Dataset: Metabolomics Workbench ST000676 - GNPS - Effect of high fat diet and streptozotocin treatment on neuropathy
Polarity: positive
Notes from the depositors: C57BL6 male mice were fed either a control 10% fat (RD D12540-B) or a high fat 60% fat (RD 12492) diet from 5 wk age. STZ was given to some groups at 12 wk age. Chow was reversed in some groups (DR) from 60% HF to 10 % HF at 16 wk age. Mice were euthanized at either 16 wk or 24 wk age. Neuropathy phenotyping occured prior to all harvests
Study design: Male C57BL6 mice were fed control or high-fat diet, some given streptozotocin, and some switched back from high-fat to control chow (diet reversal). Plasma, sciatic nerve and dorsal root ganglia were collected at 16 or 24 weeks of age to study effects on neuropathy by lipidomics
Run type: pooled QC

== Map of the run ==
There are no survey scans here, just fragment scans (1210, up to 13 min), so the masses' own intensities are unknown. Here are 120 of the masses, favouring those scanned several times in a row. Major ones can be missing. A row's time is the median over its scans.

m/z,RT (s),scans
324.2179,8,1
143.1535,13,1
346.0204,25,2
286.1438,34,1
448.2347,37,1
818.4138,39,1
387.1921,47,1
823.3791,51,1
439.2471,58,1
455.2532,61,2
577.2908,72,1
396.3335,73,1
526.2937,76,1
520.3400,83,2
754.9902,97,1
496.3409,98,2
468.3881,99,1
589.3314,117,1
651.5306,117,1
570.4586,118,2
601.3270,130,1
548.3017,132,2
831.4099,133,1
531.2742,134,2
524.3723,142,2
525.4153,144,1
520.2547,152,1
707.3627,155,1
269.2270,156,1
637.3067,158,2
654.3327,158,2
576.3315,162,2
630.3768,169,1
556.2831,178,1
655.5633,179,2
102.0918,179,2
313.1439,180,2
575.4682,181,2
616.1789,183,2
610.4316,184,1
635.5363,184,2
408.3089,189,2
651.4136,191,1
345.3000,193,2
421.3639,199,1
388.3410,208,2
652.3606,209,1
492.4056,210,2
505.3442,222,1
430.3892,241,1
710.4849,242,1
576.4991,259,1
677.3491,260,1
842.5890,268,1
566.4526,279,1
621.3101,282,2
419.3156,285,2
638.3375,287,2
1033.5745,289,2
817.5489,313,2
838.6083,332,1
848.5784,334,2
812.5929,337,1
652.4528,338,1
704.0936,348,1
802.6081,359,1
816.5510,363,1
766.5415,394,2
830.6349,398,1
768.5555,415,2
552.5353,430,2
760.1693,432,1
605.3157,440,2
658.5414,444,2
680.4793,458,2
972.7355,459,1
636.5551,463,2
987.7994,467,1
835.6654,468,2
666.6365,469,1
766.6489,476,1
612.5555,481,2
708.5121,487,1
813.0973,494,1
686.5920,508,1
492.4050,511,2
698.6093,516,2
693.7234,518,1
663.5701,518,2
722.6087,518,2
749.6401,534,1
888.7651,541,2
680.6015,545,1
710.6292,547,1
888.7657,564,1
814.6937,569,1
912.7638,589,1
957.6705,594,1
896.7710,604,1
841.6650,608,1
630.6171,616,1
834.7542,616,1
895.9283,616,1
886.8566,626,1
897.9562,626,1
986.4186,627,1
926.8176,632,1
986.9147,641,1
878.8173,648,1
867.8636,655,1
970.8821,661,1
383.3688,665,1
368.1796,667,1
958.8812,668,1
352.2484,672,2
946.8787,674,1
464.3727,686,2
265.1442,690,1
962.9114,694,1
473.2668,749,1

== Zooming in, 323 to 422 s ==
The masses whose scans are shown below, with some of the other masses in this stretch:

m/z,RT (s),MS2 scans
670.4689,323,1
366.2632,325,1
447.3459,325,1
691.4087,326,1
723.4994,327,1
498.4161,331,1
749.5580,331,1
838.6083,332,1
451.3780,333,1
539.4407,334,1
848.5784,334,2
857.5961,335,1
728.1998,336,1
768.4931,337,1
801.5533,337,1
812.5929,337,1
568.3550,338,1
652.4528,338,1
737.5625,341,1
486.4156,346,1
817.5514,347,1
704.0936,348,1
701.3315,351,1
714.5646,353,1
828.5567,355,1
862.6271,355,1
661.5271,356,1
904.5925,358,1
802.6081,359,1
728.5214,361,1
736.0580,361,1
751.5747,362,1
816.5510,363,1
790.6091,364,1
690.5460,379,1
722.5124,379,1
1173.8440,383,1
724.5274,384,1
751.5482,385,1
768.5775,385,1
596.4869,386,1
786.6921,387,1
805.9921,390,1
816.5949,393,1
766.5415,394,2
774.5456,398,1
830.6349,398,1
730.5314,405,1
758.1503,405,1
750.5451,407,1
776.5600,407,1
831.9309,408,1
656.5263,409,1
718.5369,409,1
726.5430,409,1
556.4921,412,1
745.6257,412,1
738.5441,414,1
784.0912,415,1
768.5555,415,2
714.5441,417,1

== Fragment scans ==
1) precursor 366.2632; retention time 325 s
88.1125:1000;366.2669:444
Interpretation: Best ion formula, uncertain: C21H36NO4+. This scan alone may not settle the call.
Peak formulas, by exact mass: m/z 88.1125 C5H14N+; m/z 366.2669 C21H36NO4+ (precursor)

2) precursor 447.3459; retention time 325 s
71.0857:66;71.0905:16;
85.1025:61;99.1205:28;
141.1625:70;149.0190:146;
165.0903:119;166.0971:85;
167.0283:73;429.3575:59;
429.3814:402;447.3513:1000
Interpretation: Small ions: 166.0971 C8H12N3O+, 71.0857 C5H11+.

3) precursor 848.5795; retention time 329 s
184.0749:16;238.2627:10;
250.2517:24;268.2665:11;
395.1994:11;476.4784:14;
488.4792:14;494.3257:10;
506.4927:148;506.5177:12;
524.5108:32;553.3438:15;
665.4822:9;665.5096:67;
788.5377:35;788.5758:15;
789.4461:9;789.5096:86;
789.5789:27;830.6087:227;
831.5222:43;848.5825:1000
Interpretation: Best ion formula, uncertain: C46H84NNaO9P+.
Peak formulas, by exact mass: m/z 184.0749 C12H10NO+; m/z 476.4784 C30H63NNaO+; m/z 488.4792 C31H63NNaO+; m/z 788.5377 C44H78NaO8P+•; m/z 789.5096 C43H75NaO9P+ (loss of C3H9N); m/z 789.5789 C45H83NaO7P+ (loss of CHNO2); m/z 848.5825 C46H84NNaO9P+ (precursor)

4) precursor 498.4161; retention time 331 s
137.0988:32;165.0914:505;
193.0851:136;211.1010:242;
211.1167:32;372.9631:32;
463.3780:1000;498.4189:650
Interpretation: Ion C29H56NO5+, likely [M+NH4]+ of C29H52O5; structure open.
Peak formulas, by exact mass: m/z 165.0914 C10H13O2+; m/z 193.0851 C11H13O3+; m/z 463.3780 C29H51O4+ (loss of H2O + NH3); m/z 498.4189 C29H56NO5+ (precursor)

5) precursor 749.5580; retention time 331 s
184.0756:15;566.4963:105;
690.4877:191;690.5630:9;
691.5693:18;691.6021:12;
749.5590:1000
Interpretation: Ion C41H79N2NaO6P+, likely [M+Na]+ of C41H79N2O6P; structure open. Likely class: Sphingolipids.
Peak formulas, by exact mass: m/z 184.0756 C12H10NO+; m/z 566.4963 C38H64NO2+; m/z 690.4877 C38H70NNaO6P+ (loss of C3H9N); m/z 749.5590 C41H79N2NaO6P+ (precursor)

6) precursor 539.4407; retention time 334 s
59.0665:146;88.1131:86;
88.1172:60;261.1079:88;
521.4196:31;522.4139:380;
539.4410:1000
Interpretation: The ion is C31H59N2O5+. This ion alone may not settle the call.
Peak formulas, by exact mass: m/z 88.1131 C5H14N+; m/z 522.4139 C31H56NO5+ (loss of NH3); m/z 539.4410 C31H59N2O5+ (precursor)

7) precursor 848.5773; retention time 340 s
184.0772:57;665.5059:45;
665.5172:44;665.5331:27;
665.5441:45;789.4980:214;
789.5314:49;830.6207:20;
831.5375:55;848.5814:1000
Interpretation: Best ion formula, uncertain: C46H84NNaO9P+.

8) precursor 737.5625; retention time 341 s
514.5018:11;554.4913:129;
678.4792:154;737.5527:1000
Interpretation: Likely the lipid SM 35:2;O2 (C40H79N2O6P, [M+Na]+).
Peak formulas, by exact mass: m/z 514.5018 C35H64NO+; m/z 678.4792 C37H70NNaO6P+ (loss of C3H9N); m/z 737.5527 C40H79N2NaO6P+ (precursor)

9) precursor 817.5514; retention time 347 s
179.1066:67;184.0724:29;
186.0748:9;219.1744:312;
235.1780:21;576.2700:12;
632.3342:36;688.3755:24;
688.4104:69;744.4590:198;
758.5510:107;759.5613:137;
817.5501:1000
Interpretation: The ion is C48H73N4O7+.
Peak formulas, by exact mass: m/z 179.1066 C11H15O2+; m/z 219.1744 C15H23O+; m/z 632.3342 C36H46N3O7+; m/z 688.4104 C41H56N2O7+•; m/z 744.4590 C44H62N3O7+ (loss of C4H11N); m/z 758.5510 C47H72N3O5+ (loss of CHNO2); m/z 817.5501 C48H73N4O7+ (precursor)
Candidates for C48H69N3O7 [M+NH4]+, with the chance of each: CC(C)(C)c1cc(Cn2c(=O)n(Cc3cc(C(C)(C)C)c(O)c(C(C)(C)C)c3)c(=O)n(Cc3cc(C(C)(C)C)c(O)c(C(C)(C)CO)c3)c2=O)cc(C(C)(C)C)c1O (in silico) (0.08); CC(C)(C)c1cc(Cn2c(=O)n(Cc3cc(C(C)(C)C)c(O)c(C(C)(C)C)c3)c(=O)n(Cc3cc(C(C)(C)C)c(O)c(C(C)(C)C)c3O)c2=O)cc(C(C)(C)C)c1O (in silico) (0.06); other (0.86)

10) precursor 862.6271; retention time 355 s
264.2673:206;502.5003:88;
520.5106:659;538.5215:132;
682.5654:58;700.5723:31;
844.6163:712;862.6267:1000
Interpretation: C46H87NO13, seen as [M+H]+: Hex2Cer 18:1;O2/16:0.
Peak formulas, by exact mass: m/z 264.2673 C18H34N+; m/z 502.5003 C34H64NO+; m/z 520.5106 C34H66NO2+; m/z 538.5215 C34H68NO3+; m/z 682.5654 C40H76NO7+; m/z 700.5723 C40H78NO8+; m/z 844.6163 C46H86NO12+ (loss of H2O); m/z 862.6267 C46H88NO13+ (precursor)

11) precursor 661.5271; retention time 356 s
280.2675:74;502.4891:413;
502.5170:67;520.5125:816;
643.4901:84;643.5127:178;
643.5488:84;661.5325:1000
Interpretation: [M+H]+ of PE-Cer 34:1;O2, C36H73N2O6P.

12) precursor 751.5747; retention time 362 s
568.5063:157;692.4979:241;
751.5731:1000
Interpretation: [M+Na]+ of SM 36:2;O2, C41H81N2O6P.
Peak formulas, by exact mass: m/z 692.4979 C38H72NNaO6P+ (loss of C3H9N); m/z 751.5731 C41H81N2NaO6P+ (precursor)

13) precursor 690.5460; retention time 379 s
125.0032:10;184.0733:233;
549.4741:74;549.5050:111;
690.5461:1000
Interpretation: A weak lead: PC O-30:1, C38H76NO7P, [M+H]+.
Peak formulas, by exact mass: m/z 184.0733 C5H15NO4P+; m/z 690.5461 C38H77NO7P+ (precursor)

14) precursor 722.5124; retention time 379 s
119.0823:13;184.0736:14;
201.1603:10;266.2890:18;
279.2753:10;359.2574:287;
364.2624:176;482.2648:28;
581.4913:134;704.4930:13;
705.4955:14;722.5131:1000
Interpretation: Ion C41H73NO7P+, likely [M+H]+ of C41H72NO7P; structure open.
Peak formulas, by exact mass: m/z 184.0736 C5H15NO4P+; m/z 359.2574 C23H35O3+; m/z 482.2648 C25H41NO6P+; m/z 722.5131 C41H73NO7P+ (precursor)

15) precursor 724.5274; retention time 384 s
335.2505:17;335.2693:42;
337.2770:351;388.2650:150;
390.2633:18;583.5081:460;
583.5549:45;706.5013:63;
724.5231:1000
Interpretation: A weak lead: PE O-36:5, C41H74NO7P, [M+H]+. This scan alone may not settle the call.
Peak formulas, by exact mass: m/z 335.2693 C18H40O3P+; m/z 337.2770 C24H35N+•; m/z 388.2650 C27H34NO+; m/z 583.5081 C39H67O3+; m/z 724.5231 C41H75NO7P+ (precursor)

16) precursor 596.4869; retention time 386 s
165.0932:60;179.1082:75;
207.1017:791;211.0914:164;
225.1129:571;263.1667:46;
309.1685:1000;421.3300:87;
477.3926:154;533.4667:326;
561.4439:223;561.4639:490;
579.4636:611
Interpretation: The ion is C35H66NO6+.
Peak formulas, by exact mass: m/z 207.1017 C12H15O3+; m/z 225.1129 C12H17O4+; m/z 309.1685 C17H25O5+; m/z 421.3300 C26H45O4+; m/z 477.3926 C30H53O4+; m/z 579.4636 C35H63O6+ (loss of NH3)

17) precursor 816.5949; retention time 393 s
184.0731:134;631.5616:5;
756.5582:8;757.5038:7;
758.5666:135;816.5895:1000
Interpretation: Lipid: PC O-40:8 (C48H82NO7P, [M+H]+). Only the total of carbons and double bonds is known.
Peak formulas, by exact mass: m/z 184.0731 C5H15NO4P+; m/z 758.5666 C46H79O6P+•; m/z 816.5895 C48H83NO7P+ (precursor)

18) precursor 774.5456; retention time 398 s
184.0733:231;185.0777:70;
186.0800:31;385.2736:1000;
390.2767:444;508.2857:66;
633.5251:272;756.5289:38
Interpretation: The ion is C45H77NO7P+.
Peak formulas, by exact mass: m/z 184.0733 C5H15NO4P+; m/z 508.2857 C27H43NO6P+; m/z 633.5251 C43H69O3+

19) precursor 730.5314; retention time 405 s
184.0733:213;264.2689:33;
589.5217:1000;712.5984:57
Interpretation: Best ion formula, uncertain: C40H77NO8P+.
Peak formulas, by exact mass: m/z 184.0733 C5H15NO4P+; m/z 589.5217 C38H69O4+

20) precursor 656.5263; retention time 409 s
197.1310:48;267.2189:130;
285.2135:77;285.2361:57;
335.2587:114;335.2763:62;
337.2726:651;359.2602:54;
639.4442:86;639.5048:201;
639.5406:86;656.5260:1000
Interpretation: Ion C41H70NO5+, likely [M+NH4]+ of C41H66O5; structure open.
Peak formulas, by exact mass: m/z 335.2587 C21H35O3+; m/z 337.2726 C21H37O3+; m/z 359.2602 C23H35O3+; m/z 656.5260 C41H70NO5+ (precursor)

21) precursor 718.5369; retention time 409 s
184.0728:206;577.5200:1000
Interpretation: The ion is C39H77NO8P+. Likely class: Glycerophospholipids.
Peak formulas, by exact mass: m/z 184.0728 C5H15NO4P+; m/z 577.5200 C37H69O4+

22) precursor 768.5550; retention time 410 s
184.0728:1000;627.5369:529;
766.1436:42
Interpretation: Best ion formula, uncertain: C43H79NO8P+.
Peak formulas, by exact mass: m/z 184.0728 C5H15NO4P+; m/z 627.5369 C41H71O4+

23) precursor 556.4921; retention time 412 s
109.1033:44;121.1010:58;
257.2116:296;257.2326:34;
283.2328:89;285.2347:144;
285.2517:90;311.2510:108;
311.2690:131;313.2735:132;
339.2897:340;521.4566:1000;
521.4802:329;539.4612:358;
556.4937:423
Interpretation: Formula only (level 4): ion C33H66NO5+; adduct uncertain.
Peak formulas, by exact mass: m/z 121.1010 C9H13+; m/z 257.2116 C15H29O3+; m/z 313.2735 C19H37O3+; m/z 339.2897 C21H39O3+; m/z 521.4566 C33H61O4+ (loss of H2O + NH3); m/z 556.4937 C33H66NO5+ (precursor)

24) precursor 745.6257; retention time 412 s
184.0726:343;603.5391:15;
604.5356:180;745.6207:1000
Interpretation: sphingomyelin; SM 37:1;O2; C42H85N2O6P; [M+H]+.
Peak formulas, by exact mass: m/z 184.0726 C5H15NO4P+; m/z 745.6207 C42H86N2O6P+ (precursor)

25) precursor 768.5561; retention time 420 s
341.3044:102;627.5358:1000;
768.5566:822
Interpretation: The ion is C43H79NO8P+.
Peak formulas, by exact mass: m/z 341.3044 C21H41O3+; m/z 627.5358 C41H71O4+; m/z 768.5566 C43H79NO8P+ (precursor)

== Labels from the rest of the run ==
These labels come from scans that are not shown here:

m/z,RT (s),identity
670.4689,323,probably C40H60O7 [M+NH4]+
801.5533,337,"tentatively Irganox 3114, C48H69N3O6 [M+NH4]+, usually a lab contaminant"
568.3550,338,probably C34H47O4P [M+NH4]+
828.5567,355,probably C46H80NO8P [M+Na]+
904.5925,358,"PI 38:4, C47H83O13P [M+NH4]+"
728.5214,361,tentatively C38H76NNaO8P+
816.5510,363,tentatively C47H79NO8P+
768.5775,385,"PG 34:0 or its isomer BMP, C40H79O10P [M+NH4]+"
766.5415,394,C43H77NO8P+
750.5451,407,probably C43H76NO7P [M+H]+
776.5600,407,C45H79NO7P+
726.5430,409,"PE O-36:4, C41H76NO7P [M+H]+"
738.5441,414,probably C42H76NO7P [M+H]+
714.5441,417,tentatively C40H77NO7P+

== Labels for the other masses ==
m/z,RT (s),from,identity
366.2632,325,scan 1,tentatively C21H36NO4+
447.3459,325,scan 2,unknown
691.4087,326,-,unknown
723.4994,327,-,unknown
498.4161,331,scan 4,probably C29H52O5 [M+NH4]+
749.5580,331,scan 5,probably C41H79N2O6P [M+Na]+
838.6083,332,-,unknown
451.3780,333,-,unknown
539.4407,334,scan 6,probably C31H59N2O5+
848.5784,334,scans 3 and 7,tentatively C46H84NNaO9P+
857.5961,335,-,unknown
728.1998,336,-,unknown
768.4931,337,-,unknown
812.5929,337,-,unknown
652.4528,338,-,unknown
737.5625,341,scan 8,"likely SM 35:2;O2, C40H79N2O6P [M+Na]+"
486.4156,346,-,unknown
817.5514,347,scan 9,C48H73N4O7+
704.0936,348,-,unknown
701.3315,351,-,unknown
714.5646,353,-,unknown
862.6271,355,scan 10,"putatively Hex2Cer 18:1;O2/16:0, C46H87NO13 [M+H]+"
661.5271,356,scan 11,"PE-Cer 34:1;O2, C36H73N2O6P [M+H]+"
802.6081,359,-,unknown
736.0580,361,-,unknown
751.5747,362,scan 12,"SM 36:2;O2, C41H81N2O6P [M+Na]+"
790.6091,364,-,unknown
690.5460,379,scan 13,"tentatively PC O-30:1, C38H76NO7P [M+H]+"
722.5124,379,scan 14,probably C41H72NO7P [M+H]+
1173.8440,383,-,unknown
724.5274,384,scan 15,"tentatively PE O-36:5, C41H74NO7P [M+H]+"
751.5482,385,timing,probably [M+H]+ of the molecule that gives 768.5775 (PG 34:0 or its isomer BMP)
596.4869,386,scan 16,C35H66NO6+
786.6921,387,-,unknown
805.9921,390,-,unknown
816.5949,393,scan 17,"PC O-40:8, C48H82NO7P [M+H]+"
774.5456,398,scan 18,C45H77NO7P+
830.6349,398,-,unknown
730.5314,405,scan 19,tentatively C40H77NO8P+
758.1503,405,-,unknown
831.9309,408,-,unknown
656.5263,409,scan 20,probably C41H66O5 [M+NH4]+
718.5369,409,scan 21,C39H77NO8P+
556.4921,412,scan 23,C33H66NO5+
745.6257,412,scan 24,"SM 37:1;O2, C42H85N2O6P [M+H]+"
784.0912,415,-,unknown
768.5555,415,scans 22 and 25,tentatively C43H79NO8P+

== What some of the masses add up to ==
- At 385 s, 2 masses probably come from one molecule, PG 34:0 or its isomer BMP (C40H79O10P): 768.5775 [M+NH4]+ and 751.5482 [M+H]+.